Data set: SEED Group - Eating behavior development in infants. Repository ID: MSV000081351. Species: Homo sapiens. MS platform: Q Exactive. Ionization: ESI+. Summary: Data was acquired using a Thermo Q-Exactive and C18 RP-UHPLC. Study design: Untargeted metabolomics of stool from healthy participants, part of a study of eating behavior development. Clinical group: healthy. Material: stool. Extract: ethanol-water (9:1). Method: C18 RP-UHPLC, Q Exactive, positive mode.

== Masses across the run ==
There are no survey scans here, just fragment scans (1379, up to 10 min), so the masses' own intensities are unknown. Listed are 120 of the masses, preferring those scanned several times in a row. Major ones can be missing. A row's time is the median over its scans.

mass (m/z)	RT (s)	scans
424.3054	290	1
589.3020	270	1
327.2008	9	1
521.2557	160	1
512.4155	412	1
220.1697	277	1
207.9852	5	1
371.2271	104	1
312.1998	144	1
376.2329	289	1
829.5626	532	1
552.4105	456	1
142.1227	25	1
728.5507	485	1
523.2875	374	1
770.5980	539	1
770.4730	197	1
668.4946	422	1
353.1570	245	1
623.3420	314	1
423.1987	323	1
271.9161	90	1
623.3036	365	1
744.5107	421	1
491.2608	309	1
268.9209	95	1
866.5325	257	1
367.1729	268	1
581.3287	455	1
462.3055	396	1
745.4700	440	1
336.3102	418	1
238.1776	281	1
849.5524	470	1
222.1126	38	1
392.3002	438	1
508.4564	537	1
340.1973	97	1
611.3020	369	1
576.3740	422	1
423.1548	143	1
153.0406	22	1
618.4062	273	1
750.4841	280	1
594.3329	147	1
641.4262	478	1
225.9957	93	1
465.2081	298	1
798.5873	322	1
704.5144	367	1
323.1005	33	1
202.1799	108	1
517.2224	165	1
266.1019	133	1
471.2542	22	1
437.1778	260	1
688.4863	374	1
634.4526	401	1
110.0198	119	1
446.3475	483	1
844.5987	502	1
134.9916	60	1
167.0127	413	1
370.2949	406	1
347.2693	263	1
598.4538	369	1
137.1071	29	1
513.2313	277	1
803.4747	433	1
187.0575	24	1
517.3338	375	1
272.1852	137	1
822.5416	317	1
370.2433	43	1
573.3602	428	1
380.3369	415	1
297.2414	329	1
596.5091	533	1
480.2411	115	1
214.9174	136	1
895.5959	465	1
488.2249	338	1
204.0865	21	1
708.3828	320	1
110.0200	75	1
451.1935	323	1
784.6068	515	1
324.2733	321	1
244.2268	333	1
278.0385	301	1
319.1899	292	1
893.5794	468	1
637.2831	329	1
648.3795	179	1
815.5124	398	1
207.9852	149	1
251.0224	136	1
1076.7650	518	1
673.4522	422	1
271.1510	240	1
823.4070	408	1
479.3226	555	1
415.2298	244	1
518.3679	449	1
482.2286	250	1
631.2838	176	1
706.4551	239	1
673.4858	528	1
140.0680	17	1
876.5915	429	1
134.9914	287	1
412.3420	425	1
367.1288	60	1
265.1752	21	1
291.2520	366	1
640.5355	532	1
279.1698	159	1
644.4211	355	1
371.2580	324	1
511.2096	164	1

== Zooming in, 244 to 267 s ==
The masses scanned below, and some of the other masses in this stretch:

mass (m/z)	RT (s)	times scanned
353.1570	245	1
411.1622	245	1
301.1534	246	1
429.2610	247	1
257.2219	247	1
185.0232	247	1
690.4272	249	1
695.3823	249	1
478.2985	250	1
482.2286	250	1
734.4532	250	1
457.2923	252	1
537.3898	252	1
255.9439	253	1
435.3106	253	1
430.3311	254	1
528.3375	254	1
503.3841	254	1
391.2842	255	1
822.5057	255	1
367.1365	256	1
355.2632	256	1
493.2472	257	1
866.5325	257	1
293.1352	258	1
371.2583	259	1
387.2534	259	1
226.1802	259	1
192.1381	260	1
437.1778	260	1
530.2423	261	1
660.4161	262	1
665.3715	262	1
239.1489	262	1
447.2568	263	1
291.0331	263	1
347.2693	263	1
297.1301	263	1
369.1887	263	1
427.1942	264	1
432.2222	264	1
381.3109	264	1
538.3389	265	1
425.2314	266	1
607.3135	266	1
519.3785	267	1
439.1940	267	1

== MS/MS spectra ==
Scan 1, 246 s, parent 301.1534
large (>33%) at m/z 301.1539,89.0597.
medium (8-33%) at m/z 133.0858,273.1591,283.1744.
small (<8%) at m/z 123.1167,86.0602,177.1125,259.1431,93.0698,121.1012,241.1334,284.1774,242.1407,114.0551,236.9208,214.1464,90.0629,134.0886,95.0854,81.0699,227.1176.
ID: Tentative composition C17H21N2O3+. A better scan would help confirm this. Estimated probability 0.78.
Peak formulas, by exact mass:
301.1539 C17H21N2O3+ precursor
273.1591 C16H21N2O2+ loss of CO
259.1431 C15H19N2O2+ loss of C2H2O
241.1334 C15H17N2O+ loss of C2H4O2
227.1176 C14H15N2O+ loss of C3H6O2
123.1167 C9H15+ loss of C8H6N2O3
121.1012 C9H13+ loss of C8H8N2O3
114.0551 C5H8NO2+ loss of C12H13NO
95.0854 C7H11+
93.0698 C7H9+
86.0602 C4H8NO+
81.0699 C6H9+

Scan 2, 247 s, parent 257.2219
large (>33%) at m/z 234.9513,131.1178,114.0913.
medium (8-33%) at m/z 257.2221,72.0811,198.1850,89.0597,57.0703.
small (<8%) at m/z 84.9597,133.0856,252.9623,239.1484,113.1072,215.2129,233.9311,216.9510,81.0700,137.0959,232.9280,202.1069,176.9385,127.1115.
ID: Ion C14H29N2O2+, likely [M+H]+ of C14H28N2O2; structure open. Estimated probability 0.99.
Peak formulas, by exact mass:
257.2221 C14H29N2O2+ precursor
198.1850 C12H24NO+ loss of C2H5NO
131.1178 C6H15N2O+ loss of C8H14O
114.0913 C6H12NO+ loss of C8H17NO
113.1072 C6H13N2+ loss of C8H16O2
72.0811 C4H10N+ loss of C10H19NO2
57.0703 C4H9+
Ranked candidates for C14H28N2O2 [M+H]+:
CCCCCCCC(=O)NCCCCNC(C)=O (in silico), p=0.17
none of these, p=0.83

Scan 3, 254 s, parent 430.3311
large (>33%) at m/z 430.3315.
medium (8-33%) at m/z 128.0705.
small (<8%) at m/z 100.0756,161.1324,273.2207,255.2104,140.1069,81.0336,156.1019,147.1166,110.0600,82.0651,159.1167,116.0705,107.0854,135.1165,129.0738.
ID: Ion formula C27H44NO3+; adduct and structure open. Estimated probability 1.00.
Peak formulas, by exact mass:
430.3315 C27H44NO3+ precursor
273.2207 C19H29O+ loss of C8H15NO2
255.2104 C19H27+ loss of C8H17NO3
161.1324 C12H17+
156.1019 C8H14NO2+
140.1069 C8H14NO+
128.0705 C6H10NO2+
100.0756 C5H10NO+
81.0336 C5H5O+

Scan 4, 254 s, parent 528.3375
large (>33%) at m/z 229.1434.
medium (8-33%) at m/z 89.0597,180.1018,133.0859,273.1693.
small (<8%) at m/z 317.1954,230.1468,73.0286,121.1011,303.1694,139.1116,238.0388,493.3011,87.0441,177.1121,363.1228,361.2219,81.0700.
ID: Ion C24H50NO11+, likely [M+NH4]+ of C24H46O11; structure open. Estimated probability 0.92.
Peak formulas, by exact mass:
273.1693 C14H25O5+
229.1434 C12H21O4+
180.1018 C10H14NO2+
121.1011 C9H13+
89.0597 C4H9O2+
73.0286 C3H5O2+

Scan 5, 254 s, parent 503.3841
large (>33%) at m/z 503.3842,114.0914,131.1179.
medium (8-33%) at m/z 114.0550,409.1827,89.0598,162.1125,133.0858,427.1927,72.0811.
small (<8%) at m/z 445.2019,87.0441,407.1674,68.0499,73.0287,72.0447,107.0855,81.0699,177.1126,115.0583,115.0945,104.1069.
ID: Tentative composition C30H51N2O4+. Estimated probability 0.83. Class: Steroids and steroid derivatives.
Peak formulas, by exact mass:
503.3842 C30H51N2O4+ precursor
162.1125 C7H16NO3+
131.1179 C6H15N2O+
114.0914 C6H12NO+
114.0550 C5H8NO2+
107.0855 C8H11+
87.0441 C4H7O2+
81.0699 C6H9+
73.0287 C3H5O2+
72.0811 C4H10N+
72.0447 C3H6NO+
68.0499 C4H6N+
Ranked candidates:
CC(=O)NCCCCNC(=O)CCC(C)C1CCC2C3C(O)C(O)C4CC(O)CCC4(C)C3CCC12C as [M+H-H2O]+ (in silico), p=0.04
CC(=O)NCCCCNC(=O)CCC(C)C1CCC2C3C(O)CC4CC(=O)CCC4(C)C3CCC12C as [M+H]+ (in silico), p=0.03
CC(=O)NCCCCNC(=O)CCC(C)C1CCC2C3CCC4CC(O)CCC4(C)C3CC(=O)C12C as [M+H]+ (in silico), p=0.03
CC(=O)NCCCCNC(=O)CCC(C)C1CCC2C3C(=O)CC4CC(O)CCC4(C)C3CCC12C as [M+H]+ (in silico), p=0.03
none of these, p=0.87

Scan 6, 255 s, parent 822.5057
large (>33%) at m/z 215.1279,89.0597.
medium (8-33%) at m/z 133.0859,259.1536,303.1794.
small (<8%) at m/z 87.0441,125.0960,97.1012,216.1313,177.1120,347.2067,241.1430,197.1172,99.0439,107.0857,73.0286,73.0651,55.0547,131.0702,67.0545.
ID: Ion C37H76NO18+, likely [M+NH4]+ of C37H72O18; structure open. Estimated probability 0.95.
Peak formulas, by exact mass:
347.2067 C17H31O7+
303.1794 C15H27O6+
259.1536 C13H23O5+
215.1279 C11H19O4+
177.1120 C8H17O4+
125.0960 C8H13O+
97.1012 C7H13+
89.0597 C4H9O2+
87.0441 C4H7O2+
Ranked candidates for C37H72O18 [M+NH4]+:
O=C(O)CCCCCCCC(=O)OCCOCCOCCOCCOCCOCCOCCOCCOCCOCCOCCOCCOCCOCCO (in silico), p=0.17
none of these, p=0.83

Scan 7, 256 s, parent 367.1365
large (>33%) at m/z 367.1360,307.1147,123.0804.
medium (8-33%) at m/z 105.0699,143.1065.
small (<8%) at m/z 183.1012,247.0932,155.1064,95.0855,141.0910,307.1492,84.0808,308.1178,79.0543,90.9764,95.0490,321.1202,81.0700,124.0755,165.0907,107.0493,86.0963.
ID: Ion C16H24NaO8+, likely [M+Na]+ of C16H24O8; structure open. Estimated probability 0.97.
Peak formulas, by exact mass:
367.1360 C16H24NaO8+ precursor
307.1147 C14H20NaO6+ loss of C2H4O2
247.0932 C12H16NaO4+ loss of C4H8O4
183.1012 C10H15O3+ loss of C6H9NaO5
165.0907 C10H13O2+
155.1064 C9H15O2+
143.1065 C8H15O2+
141.0910 C8H13O2+
123.0804 C8H11O+
107.0493 C7H7O+
105.0699 C8H9+
95.0855 C7H11+
95.0490 C6H7O+
81.0700 C6H9+
79.0543 C6H7+
Ranked candidates for C16H24O8 [M+Na]+:
CC(=O)OC1C(C)C(C)C(OC(C)=O)C(OC(C)=O)C1OC(C)=O, p=0.25
[(2R,3S)-2,3,5-triacetyloxyoct-7-enyl] acetate, C=CCC(CC(OC(C)=O)C(COC(C)=O)OC(C)=O)OC(C)=O, p=0.06
(2,3,4-triacetyloxy-5-methylcyclohexyl)methyl acetate, CC(=O)OCC1CC(C)C(OC(C)=O)C(OC(C)=O)C1OC(C)=O, p=0.05
[(1R,2S,5R,6S)-2,5,6-triacetyloxycyclooctyl] acetate, CC(=O)OC1CCC(OC(C)=O)C(OC(C)=O)CCC1OC(C)=O, p=0.04
none of these, p=0.60

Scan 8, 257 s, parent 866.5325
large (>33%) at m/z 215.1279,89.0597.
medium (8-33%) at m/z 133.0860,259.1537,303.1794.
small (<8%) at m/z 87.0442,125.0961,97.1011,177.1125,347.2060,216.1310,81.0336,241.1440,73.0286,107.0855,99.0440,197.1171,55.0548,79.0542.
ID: Ion C39H80NO19+, likely [M+NH4]+ of C39H76O19; structure open. Estimated probability 0.95.
Peak formulas, by exact mass:
303.1794 C15H27O6+
259.1537 C13H23O5+
215.1279 C11H19O4+
177.1125 C8H17O4+
125.0961 C8H13O+
97.1011 C7H13+
89.0597 C4H9O2+
87.0442 C4H7O2+
Ranked candidates for C39H76O19 [M+NH4]+:
O=C(O)CCCCCCCC(=O)OCCOCCOCCOCCOCCOCCOCCOCCOCCOCCOCCOCCOCCOCCOCCO (in silico), p=0.20
none of these, p=0.80

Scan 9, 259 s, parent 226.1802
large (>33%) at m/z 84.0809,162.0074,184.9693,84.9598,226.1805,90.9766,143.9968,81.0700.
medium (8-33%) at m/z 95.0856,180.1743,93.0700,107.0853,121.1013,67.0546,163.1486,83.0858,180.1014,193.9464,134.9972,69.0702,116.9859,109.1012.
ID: Ion formula C13H24NO2+; adduct and structure open. A better scan would help confirm this. Estimated probability 0.95.
Peak formulas, by exact mass:
226.1805 C13H24NO2+ precursor
180.1743 C12H22N+ loss of CH2O2
163.1486 C12H19+ loss of CH5NO2
121.1013 C9H13+ loss of C4H11NO2
109.1012 C8H13+ loss of C5H11NO2
107.0853 C8H11+ loss of C5H13NO2
95.0856 C7H11+ loss of C6H13NO2
93.0700 C7H9+ loss of C6H15NO2
84.0809 C5H10N+ loss of C8H14O2
83.0858 C6H11+ loss of C7H13NO2
81.0700 C6H9+ loss of C7H15NO2
69.0702 C5H9+ loss of C8H15NO2
67.0546 C5H7+ loss of C8H17NO2

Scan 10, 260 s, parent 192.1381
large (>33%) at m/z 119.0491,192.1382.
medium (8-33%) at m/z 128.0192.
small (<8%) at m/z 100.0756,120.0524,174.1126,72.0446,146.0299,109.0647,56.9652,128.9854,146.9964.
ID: Ion formula C12H18NO+; adduct and structure open. Estimated probability 1.00. Class: Benzene and substituted derivatives.
Peak formulas, by exact mass:
192.1382 C12H18NO+ precursor
119.0491 C8H7O+ loss of C4H11N
100.0756 C5H10NO+ loss of C7H8

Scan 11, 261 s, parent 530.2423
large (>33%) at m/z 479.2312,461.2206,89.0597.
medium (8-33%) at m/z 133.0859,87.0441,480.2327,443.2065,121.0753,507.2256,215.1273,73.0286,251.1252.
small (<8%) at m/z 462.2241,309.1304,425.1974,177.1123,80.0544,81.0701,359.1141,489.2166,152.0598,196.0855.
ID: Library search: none. Formula: undetermined. Small ions: 89.0597 C4H9O2+, 87.0441 C4H7O2+, 73.0286 C3H5O2+.

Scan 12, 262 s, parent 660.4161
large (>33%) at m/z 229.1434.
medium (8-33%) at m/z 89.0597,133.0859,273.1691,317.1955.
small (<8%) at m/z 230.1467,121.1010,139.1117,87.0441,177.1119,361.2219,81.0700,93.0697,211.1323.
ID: Ion C30H62NO14+, likely [M+NH4]+ of C30H58O14; structure open. Estimated probability 0.99.
Peak formulas, by exact mass:
317.1955 C16H29O6+
273.1691 C14H25O5+
229.1434 C12H21O4+
139.1117 C9H15O+
121.1010 C9H13+
89.0597 C4H9O2+
87.0441 C4H7O2+
Ranked candidates for C30H58O14 [M+NH4]+:
O=C(CCCCCCCCC(=O)OCCOCCOCCOCCOCCO)OCCOCCOCCOCCOCCO (in silico), p=0.11
O=C(O)CCCCCCCCC(=O)OCCOCCOCCOCCOCCOCCOCCOCCOCCOCCO (in silico), p=0.05
none of these, p=0.84

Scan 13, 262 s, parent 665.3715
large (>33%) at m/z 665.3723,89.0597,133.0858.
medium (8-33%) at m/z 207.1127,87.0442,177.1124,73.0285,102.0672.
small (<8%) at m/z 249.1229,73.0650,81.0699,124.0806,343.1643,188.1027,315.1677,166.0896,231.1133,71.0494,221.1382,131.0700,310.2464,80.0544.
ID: Elutes with scan 12, and the two masses fit one molecule, C30H58O14, as [M+NH4]+ there and [M+Na]+ here. The ion is then C30H58NaO14+.
Peak formulas, by exact mass:
665.3723 C30H58NaO14+ precursor
177.1124 C8H17O4+
89.0597 C4H9O2+
87.0442 C4H7O2+
81.0699 C6H9+
73.0650 C4H9O+
73.0285 C3H5O2+

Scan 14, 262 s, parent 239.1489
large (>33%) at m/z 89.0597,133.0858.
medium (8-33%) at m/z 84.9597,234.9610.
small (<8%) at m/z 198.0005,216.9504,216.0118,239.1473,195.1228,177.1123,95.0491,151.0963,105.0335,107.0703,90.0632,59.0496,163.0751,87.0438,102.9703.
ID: Likely pentaethylene glycol, OCCOCCOCCOCCOCCO (C10H22O6, [M+H]+). Estimated probability 0.87.
Peak formulas, by exact mass:
239.1473 C10H23O6+ precursor
89.0597 C4H9O2+ loss of C6H14O4
Ranked candidates for C10H22O6 [M+H]+:
pentaethylene glycol, OCCOCCOCCOCCOCCO, p=0.87
none of these, p=0.13

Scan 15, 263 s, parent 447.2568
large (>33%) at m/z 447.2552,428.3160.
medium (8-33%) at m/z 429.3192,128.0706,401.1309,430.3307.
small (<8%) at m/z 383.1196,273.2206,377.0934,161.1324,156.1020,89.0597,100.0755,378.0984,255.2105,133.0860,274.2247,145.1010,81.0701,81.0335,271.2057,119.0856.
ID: Tentative composition C20H40NaO9+. Another ion of the same compound would help confirm this. Some main peaks are unassigned, so the spectrum may be mixed.

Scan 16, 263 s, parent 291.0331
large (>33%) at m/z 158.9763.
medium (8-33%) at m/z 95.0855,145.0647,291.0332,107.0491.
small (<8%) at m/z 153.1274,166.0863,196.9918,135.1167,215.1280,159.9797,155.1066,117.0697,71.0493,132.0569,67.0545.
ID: Tentative composition C16H13Cl2O+. Another ion of the same compound would help confirm this. Estimated probability 0.64.
Peak formulas, by exact mass:
291.0332 C16H13Cl2O+ precursor
158.9763 C7H5Cl2+ loss of C9H8O
145.0647 C10H9O+ loss of C6H4Cl2
107.0491 C7H7O+ loss of C9H6Cl2

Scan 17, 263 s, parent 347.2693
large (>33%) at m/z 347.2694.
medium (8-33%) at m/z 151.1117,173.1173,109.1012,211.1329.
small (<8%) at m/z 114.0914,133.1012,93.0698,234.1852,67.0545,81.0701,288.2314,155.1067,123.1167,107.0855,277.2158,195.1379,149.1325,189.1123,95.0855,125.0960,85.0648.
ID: Tentative composition C21H35N2O2+. Estimated probability 0.65.
Peak formulas, by exact mass:
347.2694 C21H35N2O2+ precursor
288.2314 C19H30NO+ loss of C2H5NO
277.2158 C18H29O2+ loss of C3H6N2
234.1852 C15H24NO+ loss of C6H11NO
195.1379 C12H19O2+ loss of C9H16N2
155.1067 C9H15O2+ loss of C12H20N2
151.1117 C10H15O+ loss of C11H20N2O
149.1325 C11H17+ loss of C10H18N2O2
125.0960 C8H13O+
123.1167 C9H15+
114.0914 C6H12NO+
109.1012 C8H13+
107.0855 C8H11+
95.0855 C7H11+
93.0698 C7H9+
85.0648 C5H9O+
81.0701 C6H9+
67.0545 C5H7+

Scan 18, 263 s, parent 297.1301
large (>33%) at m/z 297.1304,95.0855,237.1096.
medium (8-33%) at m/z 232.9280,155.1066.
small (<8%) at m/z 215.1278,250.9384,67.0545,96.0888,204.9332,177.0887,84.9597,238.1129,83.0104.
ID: Ion C13H22NaO6+, likely [M+Na]+ of C13H22O6; structure open. Estimated probability 0.86.
Peak formulas, by exact mass:
297.1304 C13H22NaO6+ precursor
237.1096 C11H18NaO4+ loss of C2H4O2
215.1278 C11H19O4+ loss of C2H3NaO2
155.1066 C9H15O2+ loss of C4H7NaO4
95.0855 C7H11+
67.0545 C5H7+
Ranked candidates for C13H22O6 [M+Na]+:
(3,5-diacetyloxy-2,4-dimethylpentyl) acetate, CC(=O)OCC(C)C(OC(C)=O)C(C)COC(C)=O, p=0.05
2,2-bis(acetyloxymethyl)pentyl acetate, CCCC(COC(C)=O)(COC(C)=O)COC(C)=O, p=0.05
4,7-diacetyloxyheptyl acetate, CC(=O)OCCCC(CCCOC(C)=O)OC(C)=O, p=0.04
none of these, p=0.86

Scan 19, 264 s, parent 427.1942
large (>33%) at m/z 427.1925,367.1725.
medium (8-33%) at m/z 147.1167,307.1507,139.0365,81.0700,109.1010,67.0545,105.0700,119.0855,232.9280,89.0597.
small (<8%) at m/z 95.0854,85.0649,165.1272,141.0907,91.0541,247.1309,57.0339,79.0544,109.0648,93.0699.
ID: Ion C19H32NaO9+, likely [M+Na]+ of C19H32O9; structure open. Estimated probability 0.95.
Peak formulas, by exact mass:
427.1925 C19H32NaO9+ precursor
367.1725 C17H28NaO7+ loss of C2H4O2
307.1507 C15H24NaO5+ loss of C4H8O4
247.1309 C13H20NaO3+ loss of C6H12O6
165.1272 C11H17O+
147.1167 C11H15+
141.0907 C8H13O2+
139.0365 C5H8NaO3+
119.0855 C9H11+
109.1010 C8H13+
109.0648 C7H9O+
105.0700 C8H9+
95.0854 C7H11+
93.0699 C7H9+
91.0541 C7H7+
89.0597 C4H9O2+
85.0649 C5H9O+
81.0700 C6H9+
79.0544 C6H7+
67.0545 C5H7+
57.0339 C3H5O+

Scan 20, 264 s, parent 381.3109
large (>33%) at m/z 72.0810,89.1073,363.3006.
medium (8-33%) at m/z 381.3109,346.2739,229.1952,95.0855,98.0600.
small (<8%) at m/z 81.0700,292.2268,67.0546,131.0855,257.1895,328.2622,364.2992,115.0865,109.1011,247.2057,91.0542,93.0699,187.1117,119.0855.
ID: Ion C22H41N2O3+, likely [M+H]+ of C22H40N2O3; structure open. Estimated probability 0.82.
Peak formulas, by exact mass:
381.3109 C22H41N2O3+ precursor
363.3006 C22H39N2O2+ loss of H2O
346.2739 C22H36NO2+ loss of H2O + NH3
328.2622 C22H34NO+ loss of 2 H2O + NH3
292.2268 C18H30NO2+ loss of C4H11NO
247.2057 C17H27O+ loss of C5H14N2O2
131.0855 C10H11+
115.0865 C5H11N2O+
109.1011 C8H13+
98.0600 C5H8NO+
95.0855 C7H11+
89.1073 C4H13N2+
81.0700 C6H9+
72.0810 C4H10N+
67.0546 C5H7+
Ranked candidates for C22H40N2O3 [M+H]+:
CCCCCC(O)C=CC1CCC(=O)C1CCCCC(=O)NCCCCN (in silico), p=0.11
none of these, p=0.89

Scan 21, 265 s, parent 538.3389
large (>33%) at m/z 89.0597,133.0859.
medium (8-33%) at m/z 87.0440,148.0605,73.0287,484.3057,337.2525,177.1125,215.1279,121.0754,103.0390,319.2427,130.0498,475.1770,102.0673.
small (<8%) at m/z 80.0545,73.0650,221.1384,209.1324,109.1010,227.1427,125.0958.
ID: Likely Glu-CA, CC(CCC(=O)NC(CCC(=O)O)C(=O)O)C1CCC2C3C(O)CC4CC(O)CCC4(C)C3CC(O)C12C or a close isomer (C29H47NO8, [M+H]+). Estimated probability 0.85.
Peak formulas, by exact mass:
484.3057 C29H42NO5+ loss of 3 H2O
227.1427 C16H19O+
215.1279 C11H19O4+
209.1324 C16H17+
148.0605 C5H10NO4+
130.0498 C5H8NO3+
125.0958 C8H13O+
109.1010 C8H13+
103.0390 C4H7O3+
87.0440 C4H7O2+
73.0650 C4H9O+
73.0287 C3H5O2+
Ranked candidates for C29H47NO8 [M+H]+:
Glu-CA, CC(CCC(=O)NC(CCC(=O)O)C(=O)O)C1CCC2C3C(O)CC4CC(O)CCC4(C)C3CC(O)C12C, p=0.20
none of these, p=0.80

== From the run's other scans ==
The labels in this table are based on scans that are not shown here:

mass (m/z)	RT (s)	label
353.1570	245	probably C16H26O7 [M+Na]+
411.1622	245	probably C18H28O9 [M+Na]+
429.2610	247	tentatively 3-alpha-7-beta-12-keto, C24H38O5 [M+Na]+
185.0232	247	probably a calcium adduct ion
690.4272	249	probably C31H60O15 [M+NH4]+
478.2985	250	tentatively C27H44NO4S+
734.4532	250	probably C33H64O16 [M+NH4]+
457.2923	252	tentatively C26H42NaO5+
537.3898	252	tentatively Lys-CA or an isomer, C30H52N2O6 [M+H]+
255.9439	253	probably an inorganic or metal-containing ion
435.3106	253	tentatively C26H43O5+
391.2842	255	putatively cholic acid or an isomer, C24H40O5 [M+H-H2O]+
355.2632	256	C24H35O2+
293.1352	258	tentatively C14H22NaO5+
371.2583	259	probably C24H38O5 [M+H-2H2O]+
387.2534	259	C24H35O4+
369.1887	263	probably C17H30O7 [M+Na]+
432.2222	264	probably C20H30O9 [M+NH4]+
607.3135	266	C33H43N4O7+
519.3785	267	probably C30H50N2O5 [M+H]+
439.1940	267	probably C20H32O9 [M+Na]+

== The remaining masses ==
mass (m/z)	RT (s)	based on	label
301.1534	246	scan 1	tentatively C17H21N2O3+
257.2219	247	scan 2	probably C14H28N2O2 [M+H]+
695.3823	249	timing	probably [M+Na]+ of the molecule that gives 690.4272 (C31H60O15)
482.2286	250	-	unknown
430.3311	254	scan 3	C27H44NO3+
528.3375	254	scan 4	probably C24H46O11 [M+NH4]+
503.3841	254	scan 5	tentatively C30H51N2O4+
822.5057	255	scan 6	probably C37H72O18 [M+NH4]+
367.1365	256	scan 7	probably C16H24O8 [M+Na]+
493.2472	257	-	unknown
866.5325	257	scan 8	probably C39H76O19 [M+NH4]+
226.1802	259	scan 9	probably C13H24NO2+
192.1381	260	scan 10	C12H18NO+
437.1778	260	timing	probably [M+Na]+ of the molecule that gives 432.2222 (C20H30O9)
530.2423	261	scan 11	unknown
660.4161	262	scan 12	probably C30H58O14 [M+NH4]+
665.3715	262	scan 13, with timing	probably [M+Na]+ of the molecule that gives 660.4161 (C30H58O14)
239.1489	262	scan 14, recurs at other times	likely pentaethylene glycol, C10H22O6 [M+H]+, usually a lab contaminant (perhaps background, or a peak's tail)
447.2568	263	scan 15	tentatively C20H40NaO9+ (the spectrum may be mixed)
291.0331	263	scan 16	tentatively C16H13Cl2O+
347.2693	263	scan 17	tentatively C21H35N2O2+
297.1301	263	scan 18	probably C13H22O6 [M+Na]+
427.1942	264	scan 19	probably C19H32O9 [M+Na]+
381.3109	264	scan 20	probably C22H40N2O3 [M+H]+
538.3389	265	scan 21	likely Glu-CA or an isomer, C29H47NO8 [M+H]+
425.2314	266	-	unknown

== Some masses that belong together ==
- At 249 s, 2 masses probably come from one molecule, C31H60O15: 690.4272 [M+NH4]+ and 695.3823 [M+Na]+.
- At 262 s, 2 masses probably come from one molecule, C30H58O14: 660.4161 [M+NH4]+ and 665.3715 [M+Na]+.
- At 264 s, 2 masses probably come from one molecule, C20H30O9: 432.2222 [M+NH4]+ and 437.1778 [M+Na]+.